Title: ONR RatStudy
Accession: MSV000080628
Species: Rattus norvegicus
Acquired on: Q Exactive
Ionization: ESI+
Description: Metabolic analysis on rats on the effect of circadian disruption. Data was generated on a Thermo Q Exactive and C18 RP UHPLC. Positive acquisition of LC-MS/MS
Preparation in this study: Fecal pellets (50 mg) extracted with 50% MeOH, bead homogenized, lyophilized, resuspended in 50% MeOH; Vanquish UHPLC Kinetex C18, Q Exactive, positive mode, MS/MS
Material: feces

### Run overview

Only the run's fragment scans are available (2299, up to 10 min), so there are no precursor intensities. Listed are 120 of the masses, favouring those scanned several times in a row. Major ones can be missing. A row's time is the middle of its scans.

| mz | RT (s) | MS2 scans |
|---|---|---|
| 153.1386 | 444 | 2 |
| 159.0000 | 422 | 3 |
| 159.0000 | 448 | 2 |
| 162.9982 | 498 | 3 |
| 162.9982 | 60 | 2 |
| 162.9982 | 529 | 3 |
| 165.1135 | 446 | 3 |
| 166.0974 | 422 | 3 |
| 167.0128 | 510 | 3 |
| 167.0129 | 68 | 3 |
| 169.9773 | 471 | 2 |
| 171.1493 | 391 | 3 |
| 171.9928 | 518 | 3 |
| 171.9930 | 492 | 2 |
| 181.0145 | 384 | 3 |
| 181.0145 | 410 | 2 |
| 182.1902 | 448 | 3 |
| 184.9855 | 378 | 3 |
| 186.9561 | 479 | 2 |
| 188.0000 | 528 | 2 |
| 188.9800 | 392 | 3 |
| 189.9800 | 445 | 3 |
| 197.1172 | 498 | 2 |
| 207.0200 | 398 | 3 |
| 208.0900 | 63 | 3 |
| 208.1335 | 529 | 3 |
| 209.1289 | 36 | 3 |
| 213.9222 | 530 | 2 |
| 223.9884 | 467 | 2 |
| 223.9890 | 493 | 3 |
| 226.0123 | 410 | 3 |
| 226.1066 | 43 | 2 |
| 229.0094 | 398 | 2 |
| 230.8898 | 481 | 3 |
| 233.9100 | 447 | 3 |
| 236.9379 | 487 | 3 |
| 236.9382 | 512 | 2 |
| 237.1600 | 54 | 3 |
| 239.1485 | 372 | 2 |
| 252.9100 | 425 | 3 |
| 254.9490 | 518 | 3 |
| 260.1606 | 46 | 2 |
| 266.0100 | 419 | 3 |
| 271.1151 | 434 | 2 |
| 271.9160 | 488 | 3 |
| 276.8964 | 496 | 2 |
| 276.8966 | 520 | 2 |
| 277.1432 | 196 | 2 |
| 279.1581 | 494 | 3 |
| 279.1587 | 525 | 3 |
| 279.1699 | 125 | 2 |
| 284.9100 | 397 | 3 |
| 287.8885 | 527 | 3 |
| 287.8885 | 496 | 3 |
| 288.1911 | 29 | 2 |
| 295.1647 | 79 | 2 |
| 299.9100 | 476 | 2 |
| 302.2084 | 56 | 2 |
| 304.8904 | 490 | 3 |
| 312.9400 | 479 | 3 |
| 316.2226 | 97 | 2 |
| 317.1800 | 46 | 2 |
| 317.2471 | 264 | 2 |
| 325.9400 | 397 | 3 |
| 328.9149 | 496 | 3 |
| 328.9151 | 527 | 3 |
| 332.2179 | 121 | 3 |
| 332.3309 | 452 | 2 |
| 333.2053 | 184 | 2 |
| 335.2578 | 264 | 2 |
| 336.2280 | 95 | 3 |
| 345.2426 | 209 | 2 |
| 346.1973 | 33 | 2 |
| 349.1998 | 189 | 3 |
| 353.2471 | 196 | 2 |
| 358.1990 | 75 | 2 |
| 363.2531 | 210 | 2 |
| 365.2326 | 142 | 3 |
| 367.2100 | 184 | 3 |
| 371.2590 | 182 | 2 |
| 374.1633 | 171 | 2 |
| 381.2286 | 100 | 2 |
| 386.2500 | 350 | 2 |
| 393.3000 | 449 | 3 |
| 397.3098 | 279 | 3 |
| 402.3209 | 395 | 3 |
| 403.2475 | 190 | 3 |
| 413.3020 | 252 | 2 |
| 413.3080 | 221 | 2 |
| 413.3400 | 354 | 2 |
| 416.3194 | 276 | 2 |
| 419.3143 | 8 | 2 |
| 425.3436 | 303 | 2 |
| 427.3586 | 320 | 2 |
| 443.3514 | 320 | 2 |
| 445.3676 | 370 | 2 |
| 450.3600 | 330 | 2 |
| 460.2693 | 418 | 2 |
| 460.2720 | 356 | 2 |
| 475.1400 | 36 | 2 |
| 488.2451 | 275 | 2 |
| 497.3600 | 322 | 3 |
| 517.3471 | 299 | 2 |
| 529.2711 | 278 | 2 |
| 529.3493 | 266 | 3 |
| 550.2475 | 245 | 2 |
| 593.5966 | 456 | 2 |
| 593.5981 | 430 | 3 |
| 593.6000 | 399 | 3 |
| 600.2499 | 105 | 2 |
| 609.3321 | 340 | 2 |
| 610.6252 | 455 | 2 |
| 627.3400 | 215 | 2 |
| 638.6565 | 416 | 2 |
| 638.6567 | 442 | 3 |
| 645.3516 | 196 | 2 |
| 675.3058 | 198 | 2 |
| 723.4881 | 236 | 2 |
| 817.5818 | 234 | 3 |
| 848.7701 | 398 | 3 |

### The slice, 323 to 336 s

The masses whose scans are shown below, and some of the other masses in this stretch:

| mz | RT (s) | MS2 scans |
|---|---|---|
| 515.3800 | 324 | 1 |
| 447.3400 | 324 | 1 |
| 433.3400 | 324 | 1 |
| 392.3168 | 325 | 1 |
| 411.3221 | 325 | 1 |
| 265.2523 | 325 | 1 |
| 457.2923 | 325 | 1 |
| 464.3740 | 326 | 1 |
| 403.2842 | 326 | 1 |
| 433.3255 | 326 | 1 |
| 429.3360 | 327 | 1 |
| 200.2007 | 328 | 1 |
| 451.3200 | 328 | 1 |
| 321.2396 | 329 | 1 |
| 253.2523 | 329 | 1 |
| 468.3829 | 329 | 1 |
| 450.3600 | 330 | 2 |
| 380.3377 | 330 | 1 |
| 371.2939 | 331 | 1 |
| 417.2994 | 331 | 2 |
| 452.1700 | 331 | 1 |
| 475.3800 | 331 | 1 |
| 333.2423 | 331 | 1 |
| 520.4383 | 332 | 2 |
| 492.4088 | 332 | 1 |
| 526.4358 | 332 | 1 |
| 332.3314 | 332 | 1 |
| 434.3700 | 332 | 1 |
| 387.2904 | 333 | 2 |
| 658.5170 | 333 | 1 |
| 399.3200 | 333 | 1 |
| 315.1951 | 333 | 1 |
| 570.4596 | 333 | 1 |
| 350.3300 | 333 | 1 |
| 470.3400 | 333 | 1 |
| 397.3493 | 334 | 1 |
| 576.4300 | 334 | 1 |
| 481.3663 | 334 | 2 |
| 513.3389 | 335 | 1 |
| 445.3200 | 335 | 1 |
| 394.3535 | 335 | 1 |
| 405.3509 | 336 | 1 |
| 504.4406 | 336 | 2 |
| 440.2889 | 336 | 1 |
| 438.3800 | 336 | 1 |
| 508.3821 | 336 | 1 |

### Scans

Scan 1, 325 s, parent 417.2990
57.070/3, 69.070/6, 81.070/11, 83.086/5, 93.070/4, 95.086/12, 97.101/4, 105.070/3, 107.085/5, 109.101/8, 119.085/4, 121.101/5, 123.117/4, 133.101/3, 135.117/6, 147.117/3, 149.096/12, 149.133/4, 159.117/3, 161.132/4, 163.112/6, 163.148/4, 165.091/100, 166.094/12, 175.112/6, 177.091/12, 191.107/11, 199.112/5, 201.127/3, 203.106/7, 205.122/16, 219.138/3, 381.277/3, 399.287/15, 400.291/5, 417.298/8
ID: Ion formula C26H41O4+; adduct and structure open. Confidence 1.00. Class: Prenol lipids.
Assigned peaks: m/z 417.298 C26H41O4+ precursor; m/z 399.287 C26H39O3+ (loss of H2O); m/z 205.122 C13H17O2+; m/z 203.106 C13H15O2+; m/z 199.112 C14H15O+; m/z 191.107 C12H15O2+; m/z 177.091 C11H13O2+; m/z 175.112 C12H15O+; m/z 165.091 C10H13O2+; m/z 163.148 C12H19+; m/z 163.112 C11H15O+; m/z 149.133 C11H17+; m/z 149.096 C10H13O+; m/z 135.117 C10H15+; m/z 123.117 C9H15+; m/z 121.101 C9H13+; m/z 109.101 C8H13+; m/z 107.085 C8H11+; m/z 97.101 C7H13+; m/z 95.086 C7H11+; m/z 93.070 C7H9+; m/z 83.086 C6H11+; m/z 81.070 C6H9+; m/z 69.070 C5H9+

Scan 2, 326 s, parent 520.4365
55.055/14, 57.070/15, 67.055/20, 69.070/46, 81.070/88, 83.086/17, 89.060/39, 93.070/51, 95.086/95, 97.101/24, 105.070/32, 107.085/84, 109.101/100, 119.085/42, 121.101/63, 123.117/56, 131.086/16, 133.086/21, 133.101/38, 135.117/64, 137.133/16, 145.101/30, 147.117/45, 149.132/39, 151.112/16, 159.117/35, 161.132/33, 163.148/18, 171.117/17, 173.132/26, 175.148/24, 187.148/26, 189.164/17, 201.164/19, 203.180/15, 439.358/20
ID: Best ion formula, uncertain: C32H58NO4+. This scan alone may not settle the call. Confidence 0.72.
Assigned peaks: m/z 439.358 C30H47O2+; m/z 203.180 C15H23+; m/z 201.164 C15H21+; m/z 189.164 C14H21+; m/z 187.148 C14H19+; m/z 175.148 C13H19+; m/z 173.132 C13H17+; m/z 171.117 C13H15+; m/z 163.148 C12H19+; m/z 161.132 C12H17+; m/z 159.117 C12H15+; m/z 151.112 C10H15O+; m/z 149.132 C11H17+; m/z 147.117 C11H15+; m/z 145.101 C11H13+; m/z 137.133 C10H17+; m/z 135.117 C10H15+; m/z 133.101 C10H13+; m/z 131.086 C10H11+; m/z 123.117 C9H15+; m/z 121.101 C9H13+; m/z 119.085 C9H11+; m/z 109.101 C8H13+; m/z 107.085 C8H11+; m/z 105.070 C8H9+; m/z 97.101 C7H13+; m/z 95.086 C7H11+; m/z 93.070 C7H9+; m/z 83.086 C6H11+; m/z 81.070 C6H9+; m/z 69.070 C5H9+; m/z 67.055 C5H7+; m/z 57.070 C4H9+; m/z 55.055 C4H7+

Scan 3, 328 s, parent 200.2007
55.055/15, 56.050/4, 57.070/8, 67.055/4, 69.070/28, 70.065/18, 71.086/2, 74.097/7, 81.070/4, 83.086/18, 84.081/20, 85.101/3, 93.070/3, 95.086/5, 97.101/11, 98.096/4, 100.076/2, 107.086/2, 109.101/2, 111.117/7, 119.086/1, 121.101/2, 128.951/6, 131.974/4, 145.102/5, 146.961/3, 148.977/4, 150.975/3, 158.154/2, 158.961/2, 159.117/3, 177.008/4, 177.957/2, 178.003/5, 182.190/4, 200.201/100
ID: C12H26NO+; most likely C12H25NO as [M+H]+. No structure assigned. Confidence 0.90.
Assigned peaks: m/z 200.201 C12H26NO+ precursor; m/z 182.190 C12H24N+ (loss of H2O); m/z 158.154 C9H20NO+ (loss of C3H6); m/z 111.117 C8H15+ (loss of C4H11NO); m/z 109.101 C8H13+; m/z 107.086 C8H11+; m/z 100.076 C5H10NO+; m/z 98.096 C6H12N+; m/z 97.101 C7H13+; m/z 95.086 C7H11+; m/z 93.070 C7H9+; m/z 85.101 C6H13+; m/z 84.081 C5H10N+; m/z 83.086 C6H11+; m/z 81.070 C6H9+; m/z 74.097 C4H12N+; m/z 71.086 C5H11+; m/z 70.065 C4H8N+; m/z 69.070 C5H9+; m/z 67.055 C5H7+; m/z 57.070 C4H9+; m/z 56.050 C3H6N+; m/z 55.055 C4H7+

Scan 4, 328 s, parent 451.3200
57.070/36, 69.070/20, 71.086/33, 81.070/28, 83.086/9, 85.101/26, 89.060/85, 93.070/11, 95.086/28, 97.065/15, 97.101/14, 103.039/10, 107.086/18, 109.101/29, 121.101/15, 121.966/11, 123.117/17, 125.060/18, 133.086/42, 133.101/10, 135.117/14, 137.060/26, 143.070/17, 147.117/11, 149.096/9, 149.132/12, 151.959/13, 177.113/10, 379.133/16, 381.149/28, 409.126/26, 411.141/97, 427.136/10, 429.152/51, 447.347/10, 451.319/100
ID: Best ion formula, uncertain: C30H43O3+. This scan alone may not settle the call. Confidence 0.87.
Assigned peaks: m/z 451.319 C30H43O3+ precursor; m/z 149.132 C11H17+; m/z 149.096 C10H13O+; m/z 147.117 C11H15+; m/z 143.070 C7H11O3+; m/z 137.060 C8H9O2+; m/z 135.117 C10H15+; m/z 133.101 C10H13+; m/z 125.060 C7H9O2+; m/z 123.117 C9H15+; m/z 121.101 C9H13+; m/z 109.101 C8H13+; m/z 107.086 C8H11+; m/z 103.039 C4H7O3+; m/z 97.101 C7H13+; m/z 97.065 C6H9O+; m/z 95.086 C7H11+; m/z 93.070 C7H9+; m/z 85.101 C6H13+; m/z 83.086 C6H11+; m/z 81.070 C6H9+; m/z 71.086 C5H11+; m/z 69.070 C5H9+; m/z 57.070 C4H9+

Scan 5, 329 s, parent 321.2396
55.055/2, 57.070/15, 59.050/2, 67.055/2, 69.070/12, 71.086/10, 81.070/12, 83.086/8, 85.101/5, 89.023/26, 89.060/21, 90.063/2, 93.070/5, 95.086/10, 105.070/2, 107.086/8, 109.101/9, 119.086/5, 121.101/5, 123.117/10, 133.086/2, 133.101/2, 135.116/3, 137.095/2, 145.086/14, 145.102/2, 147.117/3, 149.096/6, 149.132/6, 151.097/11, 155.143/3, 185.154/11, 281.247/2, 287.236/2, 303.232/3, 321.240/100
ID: Best ion formula, uncertain: C18H34NaO3+. This ion alone may not settle the call. Confidence 0.78.
Assigned peaks: m/z 321.240 C18H34NaO3+ precursor; m/z 281.247 C18H33O2+ (loss of HNaO); m/z 185.154 C11H21O2+; m/z 155.143 C10H19O+; m/z 149.132 C11H17+; m/z 149.096 C10H13O+; m/z 147.117 C11H15+; m/z 145.102 C11H13+; m/z 145.086 C7H13O3+; m/z 137.095 C9H13O+; m/z 135.116 C10H15+; m/z 133.101 C10H13+; m/z 123.117 C9H15+; m/z 121.101 C9H13+; m/z 119.086 C9H11+; m/z 109.101 C8H13+; m/z 107.086 C8H11+; m/z 105.070 C8H9+; m/z 95.086 C7H11+; m/z 93.070 C7H9+; m/z 89.023 C3H5O3+; m/z 85.101 C6H13+; m/z 83.086 C6H11+; m/z 81.070 C6H9+; m/z 71.086 C5H11+; m/z 69.070 C5H9+; m/z 67.055 C5H7+; m/z 59.050 C3H7O+; m/z 57.070 C4H9+; m/z 55.055 C4H7+

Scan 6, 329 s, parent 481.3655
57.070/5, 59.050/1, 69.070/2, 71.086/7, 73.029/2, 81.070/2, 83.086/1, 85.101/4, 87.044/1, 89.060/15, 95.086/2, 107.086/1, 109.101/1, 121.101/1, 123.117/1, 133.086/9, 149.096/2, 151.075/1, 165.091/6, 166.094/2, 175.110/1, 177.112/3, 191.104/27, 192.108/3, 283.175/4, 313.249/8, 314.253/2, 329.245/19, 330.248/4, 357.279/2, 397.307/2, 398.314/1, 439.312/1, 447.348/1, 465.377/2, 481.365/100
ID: C30H50NaO3+; most likely C30H50O3 as [M+Na]+. No structure assigned. Confidence 0.78.
Assigned peaks: m/z 481.365 C30H50NaO3+ precursor; m/z 397.307 C25H42NaO2+ (loss of C5H8O); m/z 329.245 C20H34NaO2+; m/z 313.249 C20H34NaO+; m/z 191.104 C10H16NaO2+; m/z 175.110 C10H16NaO+; m/z 165.091 C10H13O2+; m/z 149.096 C10H13O+; m/z 121.101 C9H13+; m/z 109.101 C8H13+; m/z 95.086 C7H11+; m/z 87.044 C4H7O2+; m/z 85.101 C6H13+; m/z 81.070 C6H9+; m/z 73.029 C3H5O2+; m/z 71.086 C5H11+; m/z 69.070 C5H9+; m/z 57.070 C4H9+

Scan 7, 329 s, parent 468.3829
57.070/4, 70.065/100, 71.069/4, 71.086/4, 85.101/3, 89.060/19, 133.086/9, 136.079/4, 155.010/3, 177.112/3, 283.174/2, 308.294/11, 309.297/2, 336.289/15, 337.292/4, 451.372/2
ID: Ion formula C31H50NO2+; adduct and structure open. This ion alone may not settle the call. Confidence 0.94.
Assigned peaks: m/z 336.289 C21H38NO2+; m/z 308.294 C20H38NO+; m/z 70.065 C4H8N+; m/z 57.070 C4H9+

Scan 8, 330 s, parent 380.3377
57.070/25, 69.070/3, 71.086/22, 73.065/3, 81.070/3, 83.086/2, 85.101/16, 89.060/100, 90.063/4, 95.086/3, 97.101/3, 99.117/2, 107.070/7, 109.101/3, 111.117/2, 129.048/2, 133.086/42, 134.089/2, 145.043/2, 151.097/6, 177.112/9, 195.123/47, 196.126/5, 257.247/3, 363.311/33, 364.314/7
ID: Likely 3,6,9,12-Tetraoxatetracosan-1-ol, CCCCCCCCCCCCOCCOCCOCCOCCO or a close isomer (C20H42O5, [M+NH4]+). Confidence 0.78. Class: Organooxygen compounds.
Assigned peaks: m/z 363.311 C20H43O5+ (loss of NH3); m/z 195.123 C8H19O5+; m/z 151.097 C6H15O4+; m/z 107.070 C4H11O3+; m/z 85.101 C6H13+; m/z 71.086 C5H11+; m/z 57.070 C4H9+

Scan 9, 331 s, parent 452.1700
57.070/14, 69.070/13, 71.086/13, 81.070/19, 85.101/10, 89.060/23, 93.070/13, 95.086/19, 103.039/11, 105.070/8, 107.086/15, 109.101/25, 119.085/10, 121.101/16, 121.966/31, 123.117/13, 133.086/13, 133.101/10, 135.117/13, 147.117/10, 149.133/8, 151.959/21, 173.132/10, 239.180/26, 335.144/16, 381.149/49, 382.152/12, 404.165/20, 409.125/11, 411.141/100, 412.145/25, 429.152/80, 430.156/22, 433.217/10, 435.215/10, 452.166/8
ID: Fragments with one fitting formula: 173.132 C13H17+, 149.133 C11H17+, 147.117 C11H15+, 135.117 C10H15+, 133.101 C10H13+, 123.117 C9H15+, 121.101 C9H13+, 119.085 C9H11+, 109.101 C8H13+, 107.086 C8H11+, 105.070 C8H9+, 103.039 C4H7O3+, 95.086 C7H11+, 93.070 C7H9+, 89.060 C4H9O2+, 85.101 C6H13+, 81.070 C6H9+, 71.086 C5H11+, 69.070 C5H9+, 57.070 C4H9+. Commonly read as 89.060 (polyethylene glycol unit), though other structures fit.

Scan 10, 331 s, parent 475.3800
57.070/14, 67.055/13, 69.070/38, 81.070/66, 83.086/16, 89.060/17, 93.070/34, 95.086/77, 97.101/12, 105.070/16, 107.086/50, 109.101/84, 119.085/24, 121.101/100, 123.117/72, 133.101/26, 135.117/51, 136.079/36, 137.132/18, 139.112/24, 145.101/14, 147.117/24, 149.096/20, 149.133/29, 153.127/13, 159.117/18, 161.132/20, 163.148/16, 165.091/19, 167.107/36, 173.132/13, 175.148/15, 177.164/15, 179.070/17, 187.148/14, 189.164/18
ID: C30H51O4+; most likely C30H50O4 as [M+H]+. No structure assigned. Confidence 0.78. Class: Prenol lipids.
Assigned peaks: m/z 189.164 C14H21+; m/z 187.148 C14H19+; m/z 179.070 C10H11O3+; m/z 177.164 C13H21+; m/z 175.148 C13H19+; m/z 173.132 C13H17+; m/z 167.107 C10H15O2+; m/z 165.091 C10H13O2+; m/z 163.148 C12H19+; m/z 161.132 C12H17+; m/z 159.117 C12H15+; m/z 153.127 C10H17O+; m/z 149.133 C11H17+; m/z 149.096 C10H13O+; m/z 147.117 C11H15+; m/z 145.101 C11H13+; m/z 139.112 C9H15O+; m/z 137.132 C10H17+; m/z 135.117 C10H15+; m/z 133.101 C10H13+; m/z 123.117 C9H15+; m/z 121.101 C9H13+; m/z 119.085 C9H11+; m/z 109.101 C8H13+; m/z 107.086 C8H11+; m/z 105.070 C8H9+; m/z 97.101 C7H13+; m/z 95.086 C7H11+; m/z 93.070 C7H9+; m/z 83.086 C6H11+; m/z 81.070 C6H9+; m/z 69.070 C5H9+; m/z 67.055 C5H7+; m/z 57.070 C4H9+

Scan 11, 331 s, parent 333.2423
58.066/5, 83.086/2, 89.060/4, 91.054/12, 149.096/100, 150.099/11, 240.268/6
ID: Best ion formula, uncertain: C21H33O3+. The call may need more than this one scan. Confidence 0.68.
Assigned peaks: m/z 149.096 C10H13O+; m/z 91.054 C7H7+

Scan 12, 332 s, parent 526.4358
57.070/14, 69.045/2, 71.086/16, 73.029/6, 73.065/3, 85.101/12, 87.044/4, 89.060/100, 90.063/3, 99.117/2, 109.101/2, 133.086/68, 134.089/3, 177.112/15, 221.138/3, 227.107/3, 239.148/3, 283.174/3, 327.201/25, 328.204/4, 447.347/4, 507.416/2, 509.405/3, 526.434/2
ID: Tentatively CCCCCCCCCCCCCOCCOCCOCCOCCOCCOCCOCCO or a related isomer (C27H56O8, [M+NH4]+). Confidence 0.69. Class: Organooxygen compounds.
Assigned peaks: m/z 526.434 C27H60NO8+ precursor; m/z 327.201 C14H31O8+; m/z 85.101 C6H13+; m/z 73.029 C3H5O2+; m/z 71.086 C5H11+; m/z 57.070 C4H9+

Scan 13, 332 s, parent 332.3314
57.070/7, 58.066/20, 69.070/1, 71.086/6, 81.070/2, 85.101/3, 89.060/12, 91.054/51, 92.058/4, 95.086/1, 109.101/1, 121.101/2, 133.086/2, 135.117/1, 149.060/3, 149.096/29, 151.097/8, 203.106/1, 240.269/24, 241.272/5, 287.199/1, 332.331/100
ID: Likely Benzyl-dimethyl-tetradecylammonium, CCCCCCCCCCCCCC[N+](C)(C)Cc1ccccc1 or a close isomer (C23H42N, [M]+). Confidence 0.76. Class: Benzene and substituted derivatives.
Assigned peaks: m/z 332.331 C23H42N+ precursor; m/z 240.269 C16H34N+ (loss of C7H8); m/z 91.054 C7H7+; m/z 85.101 C6H13+; m/z 71.086 C5H11+; m/z 58.066 C3H8N+; m/z 57.070 C4H9+

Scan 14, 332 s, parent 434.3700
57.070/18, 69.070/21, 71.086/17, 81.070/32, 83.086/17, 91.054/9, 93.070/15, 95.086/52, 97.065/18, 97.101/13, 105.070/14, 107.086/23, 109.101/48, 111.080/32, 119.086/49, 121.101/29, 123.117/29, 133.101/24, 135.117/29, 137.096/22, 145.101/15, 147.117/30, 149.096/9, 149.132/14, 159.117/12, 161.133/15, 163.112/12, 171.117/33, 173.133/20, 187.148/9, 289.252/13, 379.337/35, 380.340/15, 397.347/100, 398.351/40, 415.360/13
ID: Best ion formula, uncertain: C28H49O3+. What was isolated is the M+1 isotope of that ion. Confidence 0.54.

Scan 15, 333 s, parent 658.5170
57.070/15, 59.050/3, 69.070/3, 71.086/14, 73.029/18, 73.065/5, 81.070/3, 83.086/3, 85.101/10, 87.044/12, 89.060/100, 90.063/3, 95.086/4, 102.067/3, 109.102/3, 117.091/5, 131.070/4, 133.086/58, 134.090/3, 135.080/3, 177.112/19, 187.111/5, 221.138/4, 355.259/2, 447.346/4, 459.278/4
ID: Fragments with one fitting formula: 89.060 C4H9O2+, 87.044 C4H7O2+, 85.101 C6H13+, 73.029 C3H5O2+, 71.086 C5H11+, 57.070 C4H9+. Commonly read as 89.060 (polyethylene glycol unit), though other structures fit.

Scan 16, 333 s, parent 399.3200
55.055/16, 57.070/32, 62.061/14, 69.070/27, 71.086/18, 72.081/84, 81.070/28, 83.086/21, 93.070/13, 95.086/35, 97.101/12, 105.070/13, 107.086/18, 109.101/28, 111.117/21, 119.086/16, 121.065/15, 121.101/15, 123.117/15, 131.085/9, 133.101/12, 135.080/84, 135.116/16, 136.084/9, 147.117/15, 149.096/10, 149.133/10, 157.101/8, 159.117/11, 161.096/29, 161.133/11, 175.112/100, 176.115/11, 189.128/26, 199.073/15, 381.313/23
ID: Ranked ion formulas (unconfirmed): C22H43N2O4+ 0.83. The first would be C22H42N2O4 as [M+H]+. Under C22H43N2O4+: fragment formulas: 381.313 C22H41N2O3+, 189.128 C13H17O+, 175.112 C12H15O+, 161.133 C12H17+, 161.096 C11H13O+, 159.117 C12H15+, 157.101 C12H13+, 149.133 C11H17+, 149.096 C10H13O+, 147.117 C11H15+, 135.116 C10H15+, 135.080 C9H11O+, 133.101 C10H13+, 131.085 C10H11+, 123.117 C9H15+, 121.101 C9H13+, 121.065 C8H9O+, 119.086 C9H11+, 111.117 C8H15+, 109.101 C8H13+, 107.086 C8H11+, 105.070 C8H9+, 97.101 C7H13+, 95.086 C7H11+, 93.070 C7H9+, 83.086 C6H11+, 81.070 C6H9+, 72.081 C4H10N+, 71.086 C5H11+, 69.070 C5H9+, 62.061 C2H8NO+, 57.070 C4H9+, 55.055 C4H7+.

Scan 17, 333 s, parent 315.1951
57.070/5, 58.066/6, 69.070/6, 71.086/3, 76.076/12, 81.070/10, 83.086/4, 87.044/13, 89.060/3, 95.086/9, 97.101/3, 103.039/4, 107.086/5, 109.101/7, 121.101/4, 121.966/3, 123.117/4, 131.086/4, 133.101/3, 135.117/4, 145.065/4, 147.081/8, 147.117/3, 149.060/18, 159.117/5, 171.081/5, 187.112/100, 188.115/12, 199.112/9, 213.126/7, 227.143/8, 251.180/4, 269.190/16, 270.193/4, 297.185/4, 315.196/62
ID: [M+H]+ of C20H26O3; best candidate, uncertain: CC(C)c1ccc2c(c1)C(=O)CC1C(C)(C(=O)O)CCCC21C. Confidence 0.64. Class: Prenol lipids.
Assigned peaks: m/z 315.196 C20H27O3+ precursor; m/z 297.185 C20H25O2+ (loss of H2O); m/z 269.190 C19H25O+ (loss of CH2O2); m/z 251.180 C19H23+ (loss of CH2O2 + H2O); m/z 227.143 C16H19O+ (loss of C4H8O2); m/z 213.126 C15H17O+; m/z 199.112 C14H15O+; m/z 187.112 C13H15O+; m/z 171.081 C12H11O+; m/z 159.117 C12H15+; m/z 149.060 C9H9O2+; m/z 147.081 C10H11O+; m/z 145.065 C10H9O+; m/z 121.101 C9H13+; m/z 109.101 C8H13+; m/z 107.086 C8H11+; m/z 95.086 C7H11+; m/z 87.044 C4H7O2+; m/z 83.086 C6H11+; m/z 81.070 C6H9+; m/z 69.070 C5H9+; m/z 57.070 C4H9+
Possible structures for C20H26O3 [M+H]+ (probability): CC(C)c1ccc2c(c1)C(=O)CC1C(C)(C(=O)O)CCCC21C: 64%; CC(C)c1ccc2c(c1)CC(=O)C1C(C)(C(=O)O)CCCC21C: 5%; CC(C)c1ccc2c(c1)C(=O)CC1(C)C(C(=O)O)CCCC21C: 4%; CC(C)c1ccc2c(c1)C(=O)CC1C(C)(OC=O)CCCC21C: 3%; something else: 24%

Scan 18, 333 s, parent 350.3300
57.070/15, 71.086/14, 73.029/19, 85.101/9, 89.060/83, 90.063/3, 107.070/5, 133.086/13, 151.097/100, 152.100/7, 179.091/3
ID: Fragments with one fitting formula: 89.060 C4H9O2+, 85.101 C6H13+, 73.029 C3H5O2+, 71.086 C5H11+, 57.070 C4H9+. Commonly read as 89.060 (polyethylene glycol unit), though other structures fit.

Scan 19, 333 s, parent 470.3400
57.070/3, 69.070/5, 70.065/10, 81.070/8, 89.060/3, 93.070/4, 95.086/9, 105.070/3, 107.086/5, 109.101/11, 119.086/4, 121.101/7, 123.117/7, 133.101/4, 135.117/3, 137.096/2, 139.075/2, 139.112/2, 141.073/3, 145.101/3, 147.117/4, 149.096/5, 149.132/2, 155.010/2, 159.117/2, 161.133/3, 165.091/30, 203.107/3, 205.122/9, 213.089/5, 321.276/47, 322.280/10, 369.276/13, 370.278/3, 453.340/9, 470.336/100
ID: Fragments with one fitting formula: 161.133 C12H17+, 159.117 C12H15+, 147.117 C11H15+, 145.101 C11H13+, 135.117 C10H15+, 133.101 C10H13+, 123.117 C9H15+, 121.101 C9H13+, 119.086 C9H11+, 109.101 C8H13+, 107.086 C8H11+, 105.070 C8H9+, 95.086 C7H11+, 93.070 C7H9+, 89.060 C4H9O2+, 81.070 C6H9+, 70.065 C4H8N+, 69.070 C5H9+, 57.070 C4H9+. Commonly read as 70.065 (proline immonium), though other structures fit.

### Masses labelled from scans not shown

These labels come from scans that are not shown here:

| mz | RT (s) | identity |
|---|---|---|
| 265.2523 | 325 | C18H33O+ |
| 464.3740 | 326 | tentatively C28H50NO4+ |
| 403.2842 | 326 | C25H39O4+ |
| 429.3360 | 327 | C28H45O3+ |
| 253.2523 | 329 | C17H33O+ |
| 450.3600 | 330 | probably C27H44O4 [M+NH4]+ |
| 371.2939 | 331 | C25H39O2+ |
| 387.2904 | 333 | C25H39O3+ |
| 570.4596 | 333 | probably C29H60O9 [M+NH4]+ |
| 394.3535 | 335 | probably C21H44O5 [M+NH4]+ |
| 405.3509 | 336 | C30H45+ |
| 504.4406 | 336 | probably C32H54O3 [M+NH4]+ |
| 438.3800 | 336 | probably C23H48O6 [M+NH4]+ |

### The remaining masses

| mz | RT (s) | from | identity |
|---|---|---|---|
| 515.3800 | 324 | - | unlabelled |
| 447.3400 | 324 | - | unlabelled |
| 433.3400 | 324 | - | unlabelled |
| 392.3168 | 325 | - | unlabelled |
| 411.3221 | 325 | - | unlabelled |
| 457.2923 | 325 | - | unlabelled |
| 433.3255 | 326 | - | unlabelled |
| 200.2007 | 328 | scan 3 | probably C12H25NO [M+H]+ |
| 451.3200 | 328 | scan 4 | tentatively C30H43O3+ |
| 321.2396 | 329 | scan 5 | tentatively C18H34NaO3+ |
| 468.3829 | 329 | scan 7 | probably C31H50NO2+ |
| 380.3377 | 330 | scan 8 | likely 3,6,9,12-Tetraoxatetracosan-1-ol or an isomer, C20H42O5 [M+NH4]+, usually a lab contaminant |
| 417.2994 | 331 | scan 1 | C26H41O4+ |
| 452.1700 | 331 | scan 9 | unlabelled |
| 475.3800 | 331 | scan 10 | probably C30H50O4 [M+H]+ |
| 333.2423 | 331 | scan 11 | tentatively C21H33O3+ |
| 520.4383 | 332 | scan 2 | tentatively C32H58NO4+ |
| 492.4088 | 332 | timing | probably [M+NH4]+ of the molecule that gives 475.3800 (C30H50O4) |
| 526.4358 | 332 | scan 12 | tentatively CCCCCCCCCCCCCOCCOCCOCCOCCOCCOCCOCCO or an isomer, C27H56O8 [M+NH4]+, usually a lab contaminant |
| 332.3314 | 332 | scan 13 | likely Benzyl-dimethyl-tetradecylammonium or an isomer, C23H42N [M]+, usually a lab contaminant |
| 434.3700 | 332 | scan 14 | perhaps an isotope peak of C28H49O3+ |
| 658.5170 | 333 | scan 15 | unlabelled |
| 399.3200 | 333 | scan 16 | unlabelled |
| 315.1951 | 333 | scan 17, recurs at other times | tentatively CC(C)c1ccc2c(c1)C(=O)CC1C(C)(C(=O)O)CCCC21C, C20H26O3 [M+H]+ (perhaps background, or a peak's tail) |
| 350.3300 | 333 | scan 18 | unlabelled |
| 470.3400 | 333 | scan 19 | unlabelled |
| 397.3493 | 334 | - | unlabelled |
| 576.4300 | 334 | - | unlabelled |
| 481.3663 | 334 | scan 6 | probably C30H50O3 [M+Na]+ |
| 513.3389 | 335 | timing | probably [M+K]+ of the molecule that gives 475.3800 (C30H50O4) |
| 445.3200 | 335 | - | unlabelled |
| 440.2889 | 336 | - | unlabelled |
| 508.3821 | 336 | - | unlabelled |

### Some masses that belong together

- At 331 s, 3 masses probably come from one molecule, C30H50O4: 475.3800 [M+H]+, 492.4088 [M+NH4]+ and 513.3389 [M+K]+.